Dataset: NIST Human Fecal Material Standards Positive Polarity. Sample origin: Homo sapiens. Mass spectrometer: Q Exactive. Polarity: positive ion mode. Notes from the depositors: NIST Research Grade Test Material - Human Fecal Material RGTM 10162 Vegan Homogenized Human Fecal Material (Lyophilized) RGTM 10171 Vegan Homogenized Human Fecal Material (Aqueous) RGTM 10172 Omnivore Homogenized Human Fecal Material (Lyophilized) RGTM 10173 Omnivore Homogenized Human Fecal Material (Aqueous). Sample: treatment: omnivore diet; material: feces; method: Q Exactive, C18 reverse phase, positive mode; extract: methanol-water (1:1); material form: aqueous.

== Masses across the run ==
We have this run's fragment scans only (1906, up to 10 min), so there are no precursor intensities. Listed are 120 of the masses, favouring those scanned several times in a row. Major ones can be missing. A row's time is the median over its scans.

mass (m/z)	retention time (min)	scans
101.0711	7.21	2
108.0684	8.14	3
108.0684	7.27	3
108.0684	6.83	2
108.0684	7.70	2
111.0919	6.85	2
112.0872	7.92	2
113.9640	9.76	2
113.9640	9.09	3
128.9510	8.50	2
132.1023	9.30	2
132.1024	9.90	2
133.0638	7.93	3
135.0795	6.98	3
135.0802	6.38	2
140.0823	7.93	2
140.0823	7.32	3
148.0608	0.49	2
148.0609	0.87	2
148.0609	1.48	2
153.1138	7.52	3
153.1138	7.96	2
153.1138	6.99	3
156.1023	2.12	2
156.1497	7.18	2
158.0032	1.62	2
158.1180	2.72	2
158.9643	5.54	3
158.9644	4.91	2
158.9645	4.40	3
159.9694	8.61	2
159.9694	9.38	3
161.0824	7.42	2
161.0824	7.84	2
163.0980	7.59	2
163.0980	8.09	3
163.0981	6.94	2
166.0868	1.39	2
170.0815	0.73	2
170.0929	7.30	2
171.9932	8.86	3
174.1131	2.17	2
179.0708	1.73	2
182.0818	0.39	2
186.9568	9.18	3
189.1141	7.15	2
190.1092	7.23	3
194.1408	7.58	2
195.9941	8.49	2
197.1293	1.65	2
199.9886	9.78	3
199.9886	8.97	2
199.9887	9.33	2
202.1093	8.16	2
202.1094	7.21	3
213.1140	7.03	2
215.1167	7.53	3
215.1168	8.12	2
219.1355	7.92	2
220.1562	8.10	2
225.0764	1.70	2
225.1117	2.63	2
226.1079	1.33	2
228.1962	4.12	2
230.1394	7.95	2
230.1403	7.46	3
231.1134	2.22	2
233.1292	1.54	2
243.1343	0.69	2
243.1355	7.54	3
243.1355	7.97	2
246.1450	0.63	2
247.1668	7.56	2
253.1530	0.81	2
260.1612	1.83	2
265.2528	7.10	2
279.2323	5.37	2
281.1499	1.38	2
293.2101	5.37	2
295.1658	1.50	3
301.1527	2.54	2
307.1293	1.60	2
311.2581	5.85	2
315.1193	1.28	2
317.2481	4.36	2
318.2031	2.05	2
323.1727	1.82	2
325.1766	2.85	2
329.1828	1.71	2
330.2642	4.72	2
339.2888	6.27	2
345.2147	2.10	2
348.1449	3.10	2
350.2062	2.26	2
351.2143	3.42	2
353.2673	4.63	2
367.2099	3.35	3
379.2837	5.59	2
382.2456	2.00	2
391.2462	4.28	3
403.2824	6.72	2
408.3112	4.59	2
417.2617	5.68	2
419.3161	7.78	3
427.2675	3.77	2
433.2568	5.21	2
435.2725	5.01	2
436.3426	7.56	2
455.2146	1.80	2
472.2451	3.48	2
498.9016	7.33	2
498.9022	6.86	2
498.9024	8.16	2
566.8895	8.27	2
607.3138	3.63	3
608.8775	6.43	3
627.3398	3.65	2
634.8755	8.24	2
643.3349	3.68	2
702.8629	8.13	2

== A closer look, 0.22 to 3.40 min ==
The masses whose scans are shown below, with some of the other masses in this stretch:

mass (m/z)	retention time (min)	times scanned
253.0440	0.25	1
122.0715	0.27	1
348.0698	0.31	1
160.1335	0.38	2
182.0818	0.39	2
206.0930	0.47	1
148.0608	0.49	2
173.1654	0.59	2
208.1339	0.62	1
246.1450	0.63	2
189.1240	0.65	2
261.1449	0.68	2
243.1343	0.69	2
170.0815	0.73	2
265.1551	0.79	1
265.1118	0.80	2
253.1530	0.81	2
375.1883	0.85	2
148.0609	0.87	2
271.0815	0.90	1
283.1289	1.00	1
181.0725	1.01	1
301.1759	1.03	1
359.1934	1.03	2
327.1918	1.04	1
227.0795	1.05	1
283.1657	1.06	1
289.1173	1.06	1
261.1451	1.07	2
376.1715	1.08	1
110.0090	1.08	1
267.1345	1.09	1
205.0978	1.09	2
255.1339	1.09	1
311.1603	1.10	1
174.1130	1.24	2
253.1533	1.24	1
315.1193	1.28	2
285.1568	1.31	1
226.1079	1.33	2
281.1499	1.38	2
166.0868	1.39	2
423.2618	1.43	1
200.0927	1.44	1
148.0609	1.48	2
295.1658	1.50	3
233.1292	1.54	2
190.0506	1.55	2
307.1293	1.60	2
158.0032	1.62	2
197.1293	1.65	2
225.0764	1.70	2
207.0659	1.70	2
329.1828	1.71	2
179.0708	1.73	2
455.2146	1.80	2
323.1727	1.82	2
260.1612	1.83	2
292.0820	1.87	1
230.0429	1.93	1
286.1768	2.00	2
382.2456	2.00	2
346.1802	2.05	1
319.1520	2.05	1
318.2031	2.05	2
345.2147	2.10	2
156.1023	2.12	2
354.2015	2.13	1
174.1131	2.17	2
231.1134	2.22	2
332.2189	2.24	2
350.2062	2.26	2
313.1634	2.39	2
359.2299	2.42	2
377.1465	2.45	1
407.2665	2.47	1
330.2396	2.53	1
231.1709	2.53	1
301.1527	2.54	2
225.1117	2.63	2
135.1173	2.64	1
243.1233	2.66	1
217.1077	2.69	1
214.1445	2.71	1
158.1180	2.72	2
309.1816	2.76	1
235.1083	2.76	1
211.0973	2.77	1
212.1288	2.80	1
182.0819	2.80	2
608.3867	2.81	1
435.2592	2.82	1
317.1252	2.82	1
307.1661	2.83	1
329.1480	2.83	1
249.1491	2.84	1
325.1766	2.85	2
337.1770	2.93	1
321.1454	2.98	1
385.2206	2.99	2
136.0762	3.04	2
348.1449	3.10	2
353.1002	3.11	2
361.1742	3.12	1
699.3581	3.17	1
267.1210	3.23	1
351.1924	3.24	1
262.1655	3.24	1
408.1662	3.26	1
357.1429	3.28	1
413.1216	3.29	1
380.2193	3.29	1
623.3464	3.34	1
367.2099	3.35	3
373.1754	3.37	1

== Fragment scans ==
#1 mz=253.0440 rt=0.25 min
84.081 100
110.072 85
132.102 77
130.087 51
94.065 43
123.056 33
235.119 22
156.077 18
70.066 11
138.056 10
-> Low-mass fragments fit 123.056 C6H7N2O+, 94.065 C6H8N+, 70.066 C4H8N+.

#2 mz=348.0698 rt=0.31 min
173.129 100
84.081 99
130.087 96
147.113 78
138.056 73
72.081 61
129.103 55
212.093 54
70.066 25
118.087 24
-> Low-mass fragments fit 147.113 C6H15N2O2+, 138.056 C7H8NO2+, 130.087 C6H12NO2+, 129.103 C6H13N2O+, 118.087 C5H12NO2+, 84.081 C5H10N+, 72.081 C4H10N+, 70.066 C4H8N+. Commonly read as 84.081 (lysine or pipecolate immonium), 70.066 (proline immonium), though other structures fit. Candidate ion formulas, none certain: C12H18N3O5S2+, score 0.09.

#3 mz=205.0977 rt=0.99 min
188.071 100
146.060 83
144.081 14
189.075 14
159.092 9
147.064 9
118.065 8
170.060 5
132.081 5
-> [M+H]+, C11H12N2O2, NC(Cc1c[nH]c2ccccc12)C(=O)O, Tryptophan [level 2] Could also be O=C(O)CNCc1c[nH]c2ccccc12. Compound class: Organoheterocyclic compounds / Indoles and derivatives.
Peak formulas, by exact mass:
  118.065 C8H8N+ (C3H5NO2 lost)
  132.081 C9H10N+ (C2H3NO2 lost)
  144.081 C10H10N+ (CH3NO2 lost)
  146.060 C9H8NO+ (C2H5NO lost)
  159.092 C10H11N2+ (CH2O2 lost)
  170.060 C11H8NO+ (H2O + NH3 lost)
  188.071 C11H10NO2+ (NH3 lost)

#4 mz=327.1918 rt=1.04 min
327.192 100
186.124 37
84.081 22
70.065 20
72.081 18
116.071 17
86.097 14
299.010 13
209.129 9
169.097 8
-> Ion C16H27N2O5+, likely [M+H]+ of C16H26N2O5; structure open. A better scan would help confirm this. Confidence 0.75.
Peak formulas, by exact mass:
  70.065 C4H8N+
  72.081 C4H10N+
  84.081 C5H10N+
  86.097 C5H12N+
  116.071 C5H10NO2+
  169.097 C8H13N2O2+
  209.129 C11H17N2O2+
  327.192 C16H27N2O5+ (precursor)
Chance of each structure for C16H26N2O5 [M+H]+:
  CC(C)(C)OC(=O)N1CCCC(C(=O)N2CCCC2C(=O)O)C1 31%
  something else 69%

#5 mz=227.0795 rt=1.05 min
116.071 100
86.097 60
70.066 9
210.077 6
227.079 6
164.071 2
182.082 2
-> Appears at about the same time as scan 3, and the two masses fit one molecule, C11H12N2O2, as [M+H]+ there and [M+Na]+ here. [M+Na]+ of C11H12N2O2; best candidate, uncertain: Tryptophan, NC(Cc1c[nH]c2ccccc12)C(=O)O. Confidence 0.58.
Peak formulas, by exact mass:
  70.066 C4H8N+
  116.071 C5H10NO2+
  227.079 C11H12N2NaO2+ (precursor)
Chance of each structure for C11H12N2O2 [M+Na]+:
  Tryptophan, NC(Cc1c[nH]c2ccccc12)C(=O)O 58%
  something else 42%

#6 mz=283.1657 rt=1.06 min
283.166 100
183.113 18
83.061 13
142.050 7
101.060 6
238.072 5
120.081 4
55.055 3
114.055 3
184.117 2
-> Ion C14H23N2O4+, likely [M+H]+ of C14H22N2O4; structure open. A better scan would help confirm this. Confidence 0.75.
Peak formulas, by exact mass:
  55.055 C4H7+
  83.061 C4H7N2+
  101.060 C5H9O2+
  114.055 C5H8NO2+
  120.081 C8H10N+
  142.050 C6H8NO3+
  183.113 C9H15N2O2+
  283.166 C14H23N2O4+ (precursor)

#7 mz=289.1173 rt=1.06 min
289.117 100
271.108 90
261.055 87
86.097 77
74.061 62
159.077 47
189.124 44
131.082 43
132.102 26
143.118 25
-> Ion formula C13H18N2NaO4+; adduct and structure open. Confidence 0.93. Class: Carboxylic acids and derivatives. Another ion of the same compound would help confirm this.
Peak formulas, by exact mass:
  74.061 C3H8NO+
  86.097 C5H12N+
  131.082 C5H11N2O2+
  132.102 C6H14NO2+
  143.118 C7H15N2O+
  159.077 C6H11N2O3+
  289.117 C13H18N2NaO4+ (precursor)

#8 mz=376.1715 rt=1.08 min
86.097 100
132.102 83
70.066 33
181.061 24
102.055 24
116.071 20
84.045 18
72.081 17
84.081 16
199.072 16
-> Tentatively Glu-Asp-Ile, CCC(C)C(NC(=O)C(CC(=O)O)NC(=O)C(N)CCC(=O)O)C(=O)O or a related isomer (C15H25N3O8, [M+H]+). Confidence 0.51. Class: Polypeptides.
Peak formulas, by exact mass:
  70.066 C4H8N+
  72.081 C4H10N+
  84.045 C4H6NO+
  84.081 C5H10N+
  86.097 C5H12N+
  102.055 C4H8NO2+
  116.071 C5H10NO2+
  132.102 C6H14NO2+
  181.061 C8H9N2O3+
  199.072 C8H11N2O4+
Chance of each structure for C15H25N3O8 [M+H]+:
  Glu-Asp-Ile, CCC(C)C(NC(=O)C(CC(=O)O)NC(=O)C(N)CCC(=O)O)C(=O)O 27%
  Glu-Asp-Leu, CC(C)CC(NC(=O)C(CC(=O)O)NC(=O)C(N)CCC(=O)O)C(=O)O 8%
  something else 65%

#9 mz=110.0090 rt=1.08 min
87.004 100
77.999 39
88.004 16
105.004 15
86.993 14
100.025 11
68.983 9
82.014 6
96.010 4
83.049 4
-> Reads as magnesium adduct ion (MgC3H4NO2+). Confidence 0.94.

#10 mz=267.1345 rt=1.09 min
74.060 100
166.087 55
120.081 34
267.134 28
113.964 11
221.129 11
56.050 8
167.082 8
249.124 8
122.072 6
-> H-Thr-Phe-OH, C13H18N2O4, [M+H]+, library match (level 2). SMILES CC(O)C(N)C(=O)NC(Cc1ccccc1)C(=O)O. Belongs to Organic acids and derivatives / Carboxylic acids and derivatives.
Peak formulas, by exact mass:
  56.050 C3H6N+
  74.060 C3H8NO+
  120.081 C8H10N+ phenylalanine immonium
  166.087 C9H12NO2+ from *NC(Cc1ccccc1)C(=O)O
  221.129 C12H17N2O2+ (CH2O2 lost)
  249.124 C13H17N2O3+ (H2O lost)
  267.134 C13H19N2O4+ (precursor)

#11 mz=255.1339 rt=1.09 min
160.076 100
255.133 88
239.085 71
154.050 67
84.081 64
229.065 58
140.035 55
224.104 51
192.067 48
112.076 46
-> Ion C12H19N2O4+, likely [M+H]+ of C12H18N2O4; structure open. Confidence 0.70.
Peak formulas, by exact mass:
  84.081 C5H10N+
  112.076 C6H10NO+
  140.035 C6H6NO3+
  154.050 C7H8NO3+
  160.076 C10H10NO+
  192.067 C10H10NO3+
  255.133 C12H19N2O4+ (precursor)

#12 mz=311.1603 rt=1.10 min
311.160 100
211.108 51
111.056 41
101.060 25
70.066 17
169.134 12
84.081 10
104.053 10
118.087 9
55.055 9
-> Tentative composition C15H23N2O5+. A better scan would help confirm this. Confidence 0.73.
Peak formulas, by exact mass:
  55.055 C4H7+
  70.066 C4H8N+
  84.081 C5H10N+
  101.060 C5H9O2+
  111.056 C5H7N2O+
  118.087 C5H12NO2+
  169.134 C9H17N2O+
  211.108 C10H15N2O3+
  311.160 C15H23N2O5+ (precursor)

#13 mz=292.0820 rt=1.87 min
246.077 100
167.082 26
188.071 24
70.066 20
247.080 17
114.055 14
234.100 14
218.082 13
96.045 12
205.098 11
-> Ion formula C14H14NO6+; adduct and structure open. Confidence 0.92.
Peak formulas, by exact mass:
  70.066 C4H8N+
  96.045 C5H6NO+
  114.055 C5H8NO2+
  188.071 C11H10NO2+
  218.082 C12H12NO3+ (C2H2O3 lost)
  246.077 C13H12NO4+ (CH2O2 lost)

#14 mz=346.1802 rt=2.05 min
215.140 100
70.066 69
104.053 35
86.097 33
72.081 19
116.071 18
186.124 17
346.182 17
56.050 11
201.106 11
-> Ion C15H28N3O4S+, likely [M+H]+ of C15H27N3O4S; structure open. Confidence 0.98.
Peak formulas, by exact mass:
  56.050 C3H6N+
  70.066 C4H8N+
  72.081 C4H10N+
  86.097 C5H12N+
  104.053 C4H10NS+
  116.071 C5H10NO2+
  186.124 C8H16N3O2+
  201.106 C9H17N2OS+
  215.140 C10H19N2O3+
  346.182 C15H28N3O4S+ (precursor)
Chance of each structure for C15H27N3O4S [M+H]+:
  Met-Pro-Val, CSCCC(N)C(=O)N1CCCC1C(=O)NC(C(=O)O)C(C)C 32%
  something else 68%

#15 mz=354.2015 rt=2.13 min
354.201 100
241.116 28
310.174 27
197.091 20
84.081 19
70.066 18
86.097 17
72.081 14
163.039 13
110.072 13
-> Ion C15H29N3NaO5+, likely [M+Na]+ of C15H29N3O5; structure open. Confidence 0.92.
Peak formulas, by exact mass:
  70.066 C4H8N+
  72.081 C4H10N+
  84.081 C5H10N+
  86.097 C5H12N+
  110.072 C5H8N3+
  163.039 C9H7O3+
  197.091 C7H14N2NaO3+
  241.116 C9H18N2NaO4+
  310.174 C13H25N3NaO4+ (C2H4O lost)
  354.201 C15H29N3NaO5+ (precursor)

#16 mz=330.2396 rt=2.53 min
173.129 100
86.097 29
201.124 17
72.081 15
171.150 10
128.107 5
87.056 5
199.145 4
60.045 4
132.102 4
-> Ion C16H32N3O4+, likely [M+H]+ of C16H31N3O4; structure open. Confidence 0.97.
Peak formulas, by exact mass:
  60.045 C2H6NO+
  72.081 C4H10N+
  86.097 C5H12N+
  87.056 C3H7N2O+
  128.107 C7H14NO+
  171.150 C9H19N2O+
  173.129 C8H17N2O2+
  199.145 C10H19N2O2+
  201.124 C9H17N2O3+

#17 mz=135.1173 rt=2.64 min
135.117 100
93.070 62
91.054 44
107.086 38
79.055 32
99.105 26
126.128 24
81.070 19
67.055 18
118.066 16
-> Neutral losses: C2H4 to 107.086, C3H6 to 93.070, C4H8 to 79.055, C5H8 to 67.055. Low-mass fragments fit 107.086 C8H11+, 93.070 C7H9+, 91.054 C7H7+, 81.070 C6H9+, 79.055 C6H7+, 67.055 C5H7+. Commonly read as 91.054 (benzyl or tropylium), though other structures fit.

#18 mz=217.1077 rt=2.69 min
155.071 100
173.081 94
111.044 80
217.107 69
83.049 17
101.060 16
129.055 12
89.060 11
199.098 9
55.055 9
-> Ion formula C10H17O5+; adduct and structure open. Confidence 0.99.
Peak formulas, by exact mass:
  55.055 C4H7+
  83.049 C5H7O+
  89.060 C4H9O2+
  101.060 C5H9O2+
  111.044 C6H7O2+
  129.055 C6H9O3+ (C4H8O2 lost)
  155.071 C8H11O3+ (C2H6O2 lost)
  173.081 C8H13O4+ (C2H4O lost)
  199.098 C10H15O4+ (H2O lost)
  217.107 C10H17O5+ (precursor)

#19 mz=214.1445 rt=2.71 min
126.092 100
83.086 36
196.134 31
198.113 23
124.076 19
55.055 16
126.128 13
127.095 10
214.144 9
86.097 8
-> Ion formula C11H20NO3+; adduct and structure open. Confidence 0.99.
Peak formulas, by exact mass:
  55.055 C4H7+
  83.086 C6H11+
  86.097 C5H12N+
  124.076 C7H10NO+ (C4H10O2 lost)
  126.092 C7H12NO+ (C4H8O2 lost)
  126.128 C8H16N+ (C3H4O3 lost)
  196.134 C11H18NO2+ (H2O lost)
  198.113 C10H16NO3+ (CH4 lost)
  214.144 C11H20NO3+ (precursor)

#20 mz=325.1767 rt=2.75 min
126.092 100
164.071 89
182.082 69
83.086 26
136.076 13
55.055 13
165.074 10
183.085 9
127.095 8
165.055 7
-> Tentative composition C16H25N2O5+. Confidence 0.58.
Peak formulas, by exact mass:
  55.055 C4H7+
  83.086 C6H11+
  126.092 C7H12NO+
  136.076 C8H10NO+
  164.071 C9H10NO2+
  165.055 C9H9O3+
  182.082 C9H12NO3+

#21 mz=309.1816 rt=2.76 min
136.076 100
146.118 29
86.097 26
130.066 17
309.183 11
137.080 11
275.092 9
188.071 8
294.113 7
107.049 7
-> Ion C16H25N2O4+, likely [M+H]+ of C16H24N2O4; structure open. Confidence 0.97. Class: Carboxylic acids and derivatives.
Peak formulas, by exact mass:
  86.097 C5H12N+
  107.049 C7H7O+
  130.066 C9H8N+
  136.076 C8H10NO+
  146.118 C7H16NO2+
  309.183 C16H25N2O4+ (precursor)
Chance of each structure for C16H24N2O4 [M+H]+:
  COC(=O)C(CC(C)C)NC(=O)C(N)Cc1ccc(O)cc1 (in silico) 7%
  CCC(C)C(NC(=O)C(N)Cc1ccc(O)cc1)C(=O)OC (in silico) 4%
  something else 89%

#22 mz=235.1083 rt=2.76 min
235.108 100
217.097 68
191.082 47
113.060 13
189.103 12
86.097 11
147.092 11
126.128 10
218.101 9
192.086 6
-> Ion formula C12H15N2O3+; adduct and structure open. Confidence 1.00.
Peak formulas, by exact mass:
  113.060 C6H9O2+
  147.092 C9H11N2+ (C3H4O3 lost)
  189.103 C11H13N2O+ (CH2O2 lost)
  191.082 C10H11N2O2+ (C2H4O lost)
  217.097 C12H13N2O2+ (H2O lost)
  235.108 C12H15N2O3+ (precursor)

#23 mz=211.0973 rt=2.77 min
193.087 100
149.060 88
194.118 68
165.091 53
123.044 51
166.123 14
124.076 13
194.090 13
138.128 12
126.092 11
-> Ion C11H15O4+, likely [M+H]+ of C11H14O4; structure open. Confidence 0.99.
Peak formulas, by exact mass:
  123.044 C7H7O2+ (C4H8O2 lost)
  149.060 C9H9O2+ (C2H6O2 lost)
  165.091 C10H13O2+ (CH2O2 lost)
  193.087 C11H13O3+ (H2O lost)
Chance of each structure for C11H14O4 [M+H]+:
  O=C(O)CCCCc1cc(O)cc(O)c1 38%
  5-34DiHydroxyPhenylValeric acid, O=C(O)CCCCc1ccc(O)c(O)c1 5%
  2-(3,5-dihydroxyphenyl)pentanoic acid, CCCC(C(=O)O)c1cc(O)cc(O)c1 3%
  something else 54%

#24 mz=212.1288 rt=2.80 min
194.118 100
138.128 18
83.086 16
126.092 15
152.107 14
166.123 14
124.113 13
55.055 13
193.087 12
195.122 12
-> Ion C11H18NO3+, likely [M+H]+ of C11H17NO3; structure open. Confidence 0.82.
Peak formulas, by exact mass:
  55.055 C4H7+
  83.086 C6H11+
  124.113 C8H14N+ (C3H4O3 lost)
  126.092 C7H12NO+ (C4H6O2 lost)
  138.128 C9H16N+ (C2H2O3 lost)
  152.107 C9H14NO+ (C2H4O2 lost)
  166.123 C10H16NO+ (CH2O2 lost)
  194.118 C11H16NO2+ (H2O lost)

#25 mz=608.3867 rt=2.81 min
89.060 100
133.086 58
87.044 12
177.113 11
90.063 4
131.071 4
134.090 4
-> Formula C26H54O14, ion [M+NH4]+. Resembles HO-PEG13-OH (OCCOCCOCCOCCOCCOCCOCCOCCOCCOCCOCCOCCOCCO) but not peak for peak; possibly an isomer.
Peak formulas, by exact mass:
  87.044 C4H7O2+
  89.060 C4H9O2+
  133.086 C6H13O3+
  177.113 C8H17O4+

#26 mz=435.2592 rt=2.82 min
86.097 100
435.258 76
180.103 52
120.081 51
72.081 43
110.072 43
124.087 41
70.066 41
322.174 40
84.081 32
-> Ion C20H36N4NaO5+, likely [M+Na]+ of C20H36N4O5; structure open. Another ion of the same compound would help confirm this. Confidence 0.75.
Peak formulas, by exact mass:
  70.066 C4H8N+
  72.081 C4H10N+
  84.081 C5H10N+
  86.097 C5H12N+
  110.072 C5H8N3+
  120.081 C8H10N+
  124.087 C6H10N3+
  180.103 C10H14NO2+
  322.174 C14H25N3NaO4+
  435.258 C20H36N4NaO5+ (precursor)

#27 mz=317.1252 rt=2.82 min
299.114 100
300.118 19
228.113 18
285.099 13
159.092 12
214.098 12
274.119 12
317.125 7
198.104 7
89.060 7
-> Ion C15H17N4O4+, likely [M+H]+ of C15H16N4O4; structure open. Confidence 0.94. Class: Pteridines and derivatives.
Peak formulas, by exact mass:
  159.092 C10H11N2+
  198.104 C12H12N3+
  214.098 C12H12N3O+
  228.113 C13H14N3O+ (C2H3NO3 lost)
  274.119 C14H16N3O3+ (HNCO lost)
  285.099 C14H13N4O3+ (CH4O lost)
  299.114 C15H15N4O3+ (H2O lost)
  317.125 C15H17N4O4+ (precursor)

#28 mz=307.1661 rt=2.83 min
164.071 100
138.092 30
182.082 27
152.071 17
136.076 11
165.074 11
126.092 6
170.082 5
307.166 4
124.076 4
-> Ion formula C16H23N2O4+; adduct and structure open. Confidence 0.99.
Peak formulas, by exact mass:
  126.092 C7H12NO+
  136.076 C8H10NO+
  138.092 C8H12NO+
  152.071 C8H10NO2+
  164.071 C9H10NO2+
  170.082 C8H12NO3+
  182.082 C9H12NO3+
  307.166 C16H23N2O4+ (precursor)

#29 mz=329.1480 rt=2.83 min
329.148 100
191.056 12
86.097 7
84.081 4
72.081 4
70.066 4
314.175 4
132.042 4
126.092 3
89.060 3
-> Ion formula C16H22N2NaO4+; adduct and structure open. Another ion of the same compound would help confirm this. Confidence 0.97.
Peak formulas, by exact mass:
  70.066 C4H8N+
  72.081 C4H10N+
  84.081 C5H10N+
  86.097 C5H12N+
  126.092 C7H12NO+
  132.042 C6H7NNaO+
  191.056 C8H10NNaO3+•
  329.148 C16H22N2NaO4+ (precursor)

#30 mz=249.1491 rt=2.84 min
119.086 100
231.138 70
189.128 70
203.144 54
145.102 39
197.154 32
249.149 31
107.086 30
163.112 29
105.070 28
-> Formula only (level 4): ion C15H21O3+; adduct uncertain.
Peak formulas, by exact mass:
  105.070 C8H9+
  107.086 C8H11+
  119.086 C9H11+
  145.102 C11H13+
  163.112 C11H15O+ (C4H6O2 lost)
  189.128 C13H17O+ (C2H4O2 lost)
  203.144 C14H19O+ (CH2O2 lost)
  231.138 C15H19O2+ (H2O lost)
  249.149 C15H21O3+ (precursor)

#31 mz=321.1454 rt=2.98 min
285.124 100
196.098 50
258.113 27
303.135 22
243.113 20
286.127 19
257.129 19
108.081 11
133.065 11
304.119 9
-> Tentative composition C16H21N2O5+. Confidence 0.81.
Peak formulas, by exact mass:
  108.081 C7H10N+
  133.065 C9H9O+
  196.098 C10H14NO3+
  243.113 C14H15N2O2+ (C2H6O3 lost)
  257.129 C15H17N2O2+ (CH2O2 + H2O lost)
  258.113 C15H16NO3+ (CH5NO2 lost)
  285.124 C16H17N2O3+ (2 H2O lost)
  303.135 C16H19N2O4+ (H2O lost)
  304.119 C16H18NO5+ (NH3 lost)

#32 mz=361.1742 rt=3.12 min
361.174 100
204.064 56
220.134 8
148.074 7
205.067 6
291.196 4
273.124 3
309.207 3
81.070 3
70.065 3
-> Ion formula C17H26N2NaO5+; adduct and structure open. Another ion of the same compound would help confirm this. Confidence 0.92.
Peak formulas, by exact mass:
  70.065 C4H8N+
  81.070 C6H9+
  148.074 C7H11NNaO+
  204.064 C9H11NNaO3+
  220.134 C13H18NO2+
  273.124 C15H17N2O3+
  361.174 C17H26N2NaO5+ (precursor)

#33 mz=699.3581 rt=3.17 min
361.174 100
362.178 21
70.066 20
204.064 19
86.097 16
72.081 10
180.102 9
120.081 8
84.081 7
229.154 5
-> Low-mass fragments fit 120.081 C8H10N+, 86.097 C5H12N+, 84.081 C5H10N+, 72.081 C4H10N+, 70.066 C4H8N+. Commonly read as 86.097 (leucine or isoleucine immonium), 70.066 (proline immonium), though other structures fit.

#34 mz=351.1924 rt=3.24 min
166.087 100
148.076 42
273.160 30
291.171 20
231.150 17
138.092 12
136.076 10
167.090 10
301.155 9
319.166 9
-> Tentative composition C18H27N2O5+. Confidence 0.64.
Peak formulas, by exact mass:
  136.076 C8H10NO+
  138.092 C8H12NO+
  148.076 C9H10NO+
  166.087 C9H12NO2+
  231.150 C14H19N2O+
  273.160 C16H21N2O2+ (C2H6O3 lost)
  291.171 C16H23N2O3+ (C2H4O2 lost)
  301.155 C17H21N2O3+
  319.166 C17H23N2O4+ (CH4O lost)

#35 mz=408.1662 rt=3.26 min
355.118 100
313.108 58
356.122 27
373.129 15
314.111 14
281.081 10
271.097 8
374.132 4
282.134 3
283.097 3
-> [M+NH4]+ of C20H22O8; best candidate, uncertain: COc1cc(CCC(=O)O)cc(-c2cc(CCC(=O)O)cc(OC)c2O)c1O. Confidence 0.64. Class: Phenylpropanoic acids.
Peak formulas, by exact mass:
  271.097 C16H15O4+
  281.081 C17H13O4+
  313.108 C18H17O5+
  355.118 C20H19O6+ (2 H2O + NH3 lost)
  373.129 C20H21O7+ (H2O + NH3 lost)
Chance of each structure for C20H22O8 [M+NH4]+:
  COc1cc(CCC(=O)O)cc(-c2cc(CCC(=O)O)cc(OC)c2O)c1O 64%
  something else 36%

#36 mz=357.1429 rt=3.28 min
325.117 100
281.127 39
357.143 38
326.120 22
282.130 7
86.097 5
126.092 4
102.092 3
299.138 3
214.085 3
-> Ion C17H22N2NaO5+, likely [M+Na]+ of C17H22N2O5; structure open. Confidence 0.79.
Peak formulas, by exact mass:
  86.097 C5H12N+
  281.127 C15H18N2NaO2+ (C2H4O3 lost)
  325.117 C16H18N2NaO4+ (CH4O lost)
  357.143 C17H22N2NaO5+ (precursor)

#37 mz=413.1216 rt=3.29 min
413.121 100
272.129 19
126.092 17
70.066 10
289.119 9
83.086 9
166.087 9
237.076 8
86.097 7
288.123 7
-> Appears at about the same time as scan 35, and together they fit one molecule, C20H22O8, as [M+NH4]+ there and [M+Na]+ here. Going by this scan only: Low-mass fragments fit 126.092 C7H12NO+, 86.097 C5H12N+, 83.086 C6H11+, 70.066 C4H8N+. Commonly read as 86.097 (leucine or isoleucine immonium), 70.066 (proline immonium), though other structures fit. Candidate ion formulas, none certain: C18H25N2O5S2+, score 0.17.

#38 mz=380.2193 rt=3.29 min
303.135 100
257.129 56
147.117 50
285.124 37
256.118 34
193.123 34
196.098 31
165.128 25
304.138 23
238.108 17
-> Tentative composition C19H30N3O5+. A better scan would help confirm this. Confidence 0.76.
Peak formulas, by exact mass:
  147.117 C11H15+
  165.128 C11H17O+
  193.123 C12H17O2+
  196.098 C10H14NO3+
  238.108 C12H16NO4+
  256.118 C12H18NO5+
  285.124 C16H17N2O3+
  303.135 C16H19N2O4+

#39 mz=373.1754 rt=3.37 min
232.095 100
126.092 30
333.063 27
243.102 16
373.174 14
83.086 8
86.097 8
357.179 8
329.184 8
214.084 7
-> Low-mass fragments fit 126.092 C7H12NO+, 86.097 C5H12N+, 83.086 C6H11+.

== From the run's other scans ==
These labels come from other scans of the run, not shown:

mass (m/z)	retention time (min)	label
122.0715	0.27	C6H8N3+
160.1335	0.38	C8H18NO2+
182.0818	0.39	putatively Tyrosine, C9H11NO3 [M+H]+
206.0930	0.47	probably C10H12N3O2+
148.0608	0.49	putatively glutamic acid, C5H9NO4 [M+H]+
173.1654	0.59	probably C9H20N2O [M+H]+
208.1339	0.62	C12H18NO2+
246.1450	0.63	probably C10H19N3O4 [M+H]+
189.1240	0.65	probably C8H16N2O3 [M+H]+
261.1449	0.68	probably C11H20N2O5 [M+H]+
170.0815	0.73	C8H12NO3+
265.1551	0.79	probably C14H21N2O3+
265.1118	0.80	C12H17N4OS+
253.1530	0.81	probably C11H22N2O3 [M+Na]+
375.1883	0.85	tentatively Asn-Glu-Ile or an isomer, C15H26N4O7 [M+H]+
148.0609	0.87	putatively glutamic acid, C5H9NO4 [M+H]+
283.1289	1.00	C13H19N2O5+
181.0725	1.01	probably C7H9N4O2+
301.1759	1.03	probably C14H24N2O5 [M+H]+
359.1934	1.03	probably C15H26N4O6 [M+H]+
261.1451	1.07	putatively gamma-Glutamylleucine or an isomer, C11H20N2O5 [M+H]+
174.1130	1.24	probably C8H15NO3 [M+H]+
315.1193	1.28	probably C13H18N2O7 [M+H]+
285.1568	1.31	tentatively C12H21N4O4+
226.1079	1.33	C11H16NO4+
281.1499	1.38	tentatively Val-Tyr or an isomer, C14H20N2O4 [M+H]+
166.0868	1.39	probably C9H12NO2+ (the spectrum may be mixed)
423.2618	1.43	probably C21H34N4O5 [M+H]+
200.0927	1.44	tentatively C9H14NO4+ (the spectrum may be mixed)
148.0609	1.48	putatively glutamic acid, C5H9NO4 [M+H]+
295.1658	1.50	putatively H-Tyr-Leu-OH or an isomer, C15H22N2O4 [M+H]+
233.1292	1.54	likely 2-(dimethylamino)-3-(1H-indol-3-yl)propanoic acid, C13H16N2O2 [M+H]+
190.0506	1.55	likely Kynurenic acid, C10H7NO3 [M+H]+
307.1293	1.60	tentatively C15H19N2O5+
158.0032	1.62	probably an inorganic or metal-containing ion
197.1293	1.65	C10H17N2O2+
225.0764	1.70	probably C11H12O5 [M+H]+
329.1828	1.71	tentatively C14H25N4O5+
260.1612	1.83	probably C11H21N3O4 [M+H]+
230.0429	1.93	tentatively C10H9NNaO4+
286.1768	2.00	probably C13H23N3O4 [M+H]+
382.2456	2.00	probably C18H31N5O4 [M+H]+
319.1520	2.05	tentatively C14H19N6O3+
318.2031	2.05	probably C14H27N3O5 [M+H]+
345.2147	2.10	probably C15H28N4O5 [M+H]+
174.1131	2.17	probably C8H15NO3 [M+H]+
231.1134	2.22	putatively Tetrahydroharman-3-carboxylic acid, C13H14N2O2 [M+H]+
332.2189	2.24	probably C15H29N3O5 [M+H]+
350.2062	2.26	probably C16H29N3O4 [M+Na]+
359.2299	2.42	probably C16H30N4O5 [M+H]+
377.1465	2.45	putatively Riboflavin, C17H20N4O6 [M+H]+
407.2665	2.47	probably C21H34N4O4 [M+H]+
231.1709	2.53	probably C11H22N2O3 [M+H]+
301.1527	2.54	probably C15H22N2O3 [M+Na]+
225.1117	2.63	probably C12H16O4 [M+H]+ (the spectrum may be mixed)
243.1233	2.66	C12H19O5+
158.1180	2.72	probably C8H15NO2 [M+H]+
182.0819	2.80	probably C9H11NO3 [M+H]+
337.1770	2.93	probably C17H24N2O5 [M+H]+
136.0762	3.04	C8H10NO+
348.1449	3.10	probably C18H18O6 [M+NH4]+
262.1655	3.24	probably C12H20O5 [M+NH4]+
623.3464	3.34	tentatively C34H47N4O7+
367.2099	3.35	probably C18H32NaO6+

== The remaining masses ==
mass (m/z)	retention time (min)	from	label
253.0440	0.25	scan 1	no label
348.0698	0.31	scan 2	no label
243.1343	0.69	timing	probably [M+H-H2O]+ of the molecule that gives 261.1449 (C11H20N2O5)
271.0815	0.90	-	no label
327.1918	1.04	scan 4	probably C16H26N2O5 [M+H]+
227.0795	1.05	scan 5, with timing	probably [M+Na]+ of the molecule that gives 205.0978 (putatively Tryptophan or an isomer)
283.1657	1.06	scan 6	probably C14H22N2O4 [M+H]+
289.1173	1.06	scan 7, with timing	probably [M+Na]+ of the molecule that gives 267.1345 (putatively H-Thr-Phe-OH)
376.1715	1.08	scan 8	tentatively Glu-Asp-Ile or an isomer, C15H25N3O8 [M+H]+
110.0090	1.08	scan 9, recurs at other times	probably a magnesium adduct ion (perhaps background, or a peak's tail)
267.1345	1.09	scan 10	putatively H-Thr-Phe-OH, C13H18N2O4 [M+H]+
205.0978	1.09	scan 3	putatively Tryptophan or an isomer, C11H12N2O2 [M+H]+
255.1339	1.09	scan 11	probably C12H18N2O4 [M+H]+
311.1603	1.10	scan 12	tentatively C15H23N2O5+
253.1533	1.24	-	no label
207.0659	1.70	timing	probably [M+H-H2O]+ of the molecule that gives 225.0764 (C11H12O5)
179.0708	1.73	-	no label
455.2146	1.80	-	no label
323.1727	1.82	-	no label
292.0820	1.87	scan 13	C14H14NO6+
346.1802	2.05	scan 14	probably C15H27N3O4S [M+H]+
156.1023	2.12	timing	probably [M+H-H2O]+ of the molecule that gives 174.1131 (C8H15NO3)
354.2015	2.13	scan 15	probably C15H29N3O5 [M+Na]+
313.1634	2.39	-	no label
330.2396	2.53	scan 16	probably C16H31N3O4 [M+H]+
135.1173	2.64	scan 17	no label
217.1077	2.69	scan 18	C10H17O5+
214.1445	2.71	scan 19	C11H20NO3+
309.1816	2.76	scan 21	probably C16H24N2O4 [M+H]+
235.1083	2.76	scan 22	C12H15N2O3+
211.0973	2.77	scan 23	probably C11H14O4 [M+H]+
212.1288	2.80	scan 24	probably C11H17NO3 [M+H]+
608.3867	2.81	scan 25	tentatively HO-PEG13-OH or an isomer, C26H54O14 [M+NH4]+, usually a lab contaminant
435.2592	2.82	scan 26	probably C20H36N4O5 [M+Na]+
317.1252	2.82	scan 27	probably C15H16N4O4 [M+H]+
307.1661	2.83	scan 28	C16H23N2O4+
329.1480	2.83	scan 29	probably C16H22N2NaO4+
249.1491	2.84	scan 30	C15H21O3+
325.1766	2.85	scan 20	tentatively C16H25N2O5+
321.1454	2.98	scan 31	tentatively C16H21N2O5+
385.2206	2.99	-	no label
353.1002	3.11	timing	probably [M+Na]+ of the molecule that gives 348.1449 (C18H18O6)
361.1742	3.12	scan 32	probably C17H26N2NaO5+
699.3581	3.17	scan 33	no label
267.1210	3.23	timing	probably [M+Na]+ of the molecule that gives 262.1655 (C12H20O5)
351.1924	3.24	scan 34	tentatively C18H27N2O5+
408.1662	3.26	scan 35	tentatively COc1cc(CCC(=O)O)cc(-c2cc(CCC(=O)O)cc(OC)c2O)c1O, C20H22O8 [M+NH4]+
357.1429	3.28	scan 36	probably C17H22N2O5 [M+Na]+
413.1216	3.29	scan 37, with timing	probably [M+Na]+ of the molecule that gives 408.1662 (C20H22O8)
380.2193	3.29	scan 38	tentatively C19H30N3O5+
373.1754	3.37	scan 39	no label

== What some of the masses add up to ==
- At 0.68 min, 2 masses probably come from one molecule, C11H20N2O5: 261.1449 [M+H]+ and 243.1343 [M+H-H2O]+.
- At 1.09 min, 2 masses probably come from one molecule, putatively H-Thr-Phe-OH (C13H18N2O4): 267.1345 [M+H]+ and 289.1173 [M+Na]+.
- At 1.09 min, 2 masses probably come from one molecule, putatively Tryptophan or an isomer (C11H12N2O2): 205.0978 [M+H]+ and 227.0795 [M+Na]+.
- At 1.70 min, 2 masses probably come from one molecule, C11H12O5: 225.0764 [M+H]+ and 207.0659 [M+H-H2O]+.
- At 2.17 min, 2 masses probably come from one molecule, C8H15NO3: 174.1131 [M+H]+ and 156.1023 [M+H-H2O]+.
- At 3.10 min, 2 masses probably come from one molecule, C18H18O6: 348.1449 [M+NH4]+ and 353.1002 [M+Na]+.
- At 3.24 min, 2 masses probably come from one molecule, C12H20O5: 262.1655 [M+NH4]+ and 267.1210 [M+Na]+.
- At 3.26 min, 2 masses probably come from one molecule, tentatively COc1cc(CCC(=O)O)cc(-c2cc(CCC(=O)O)cc(OC)c2O)c1O (C20H22O8): 408.1662 [M+NH4]+ and 413.1216 [M+Na]+.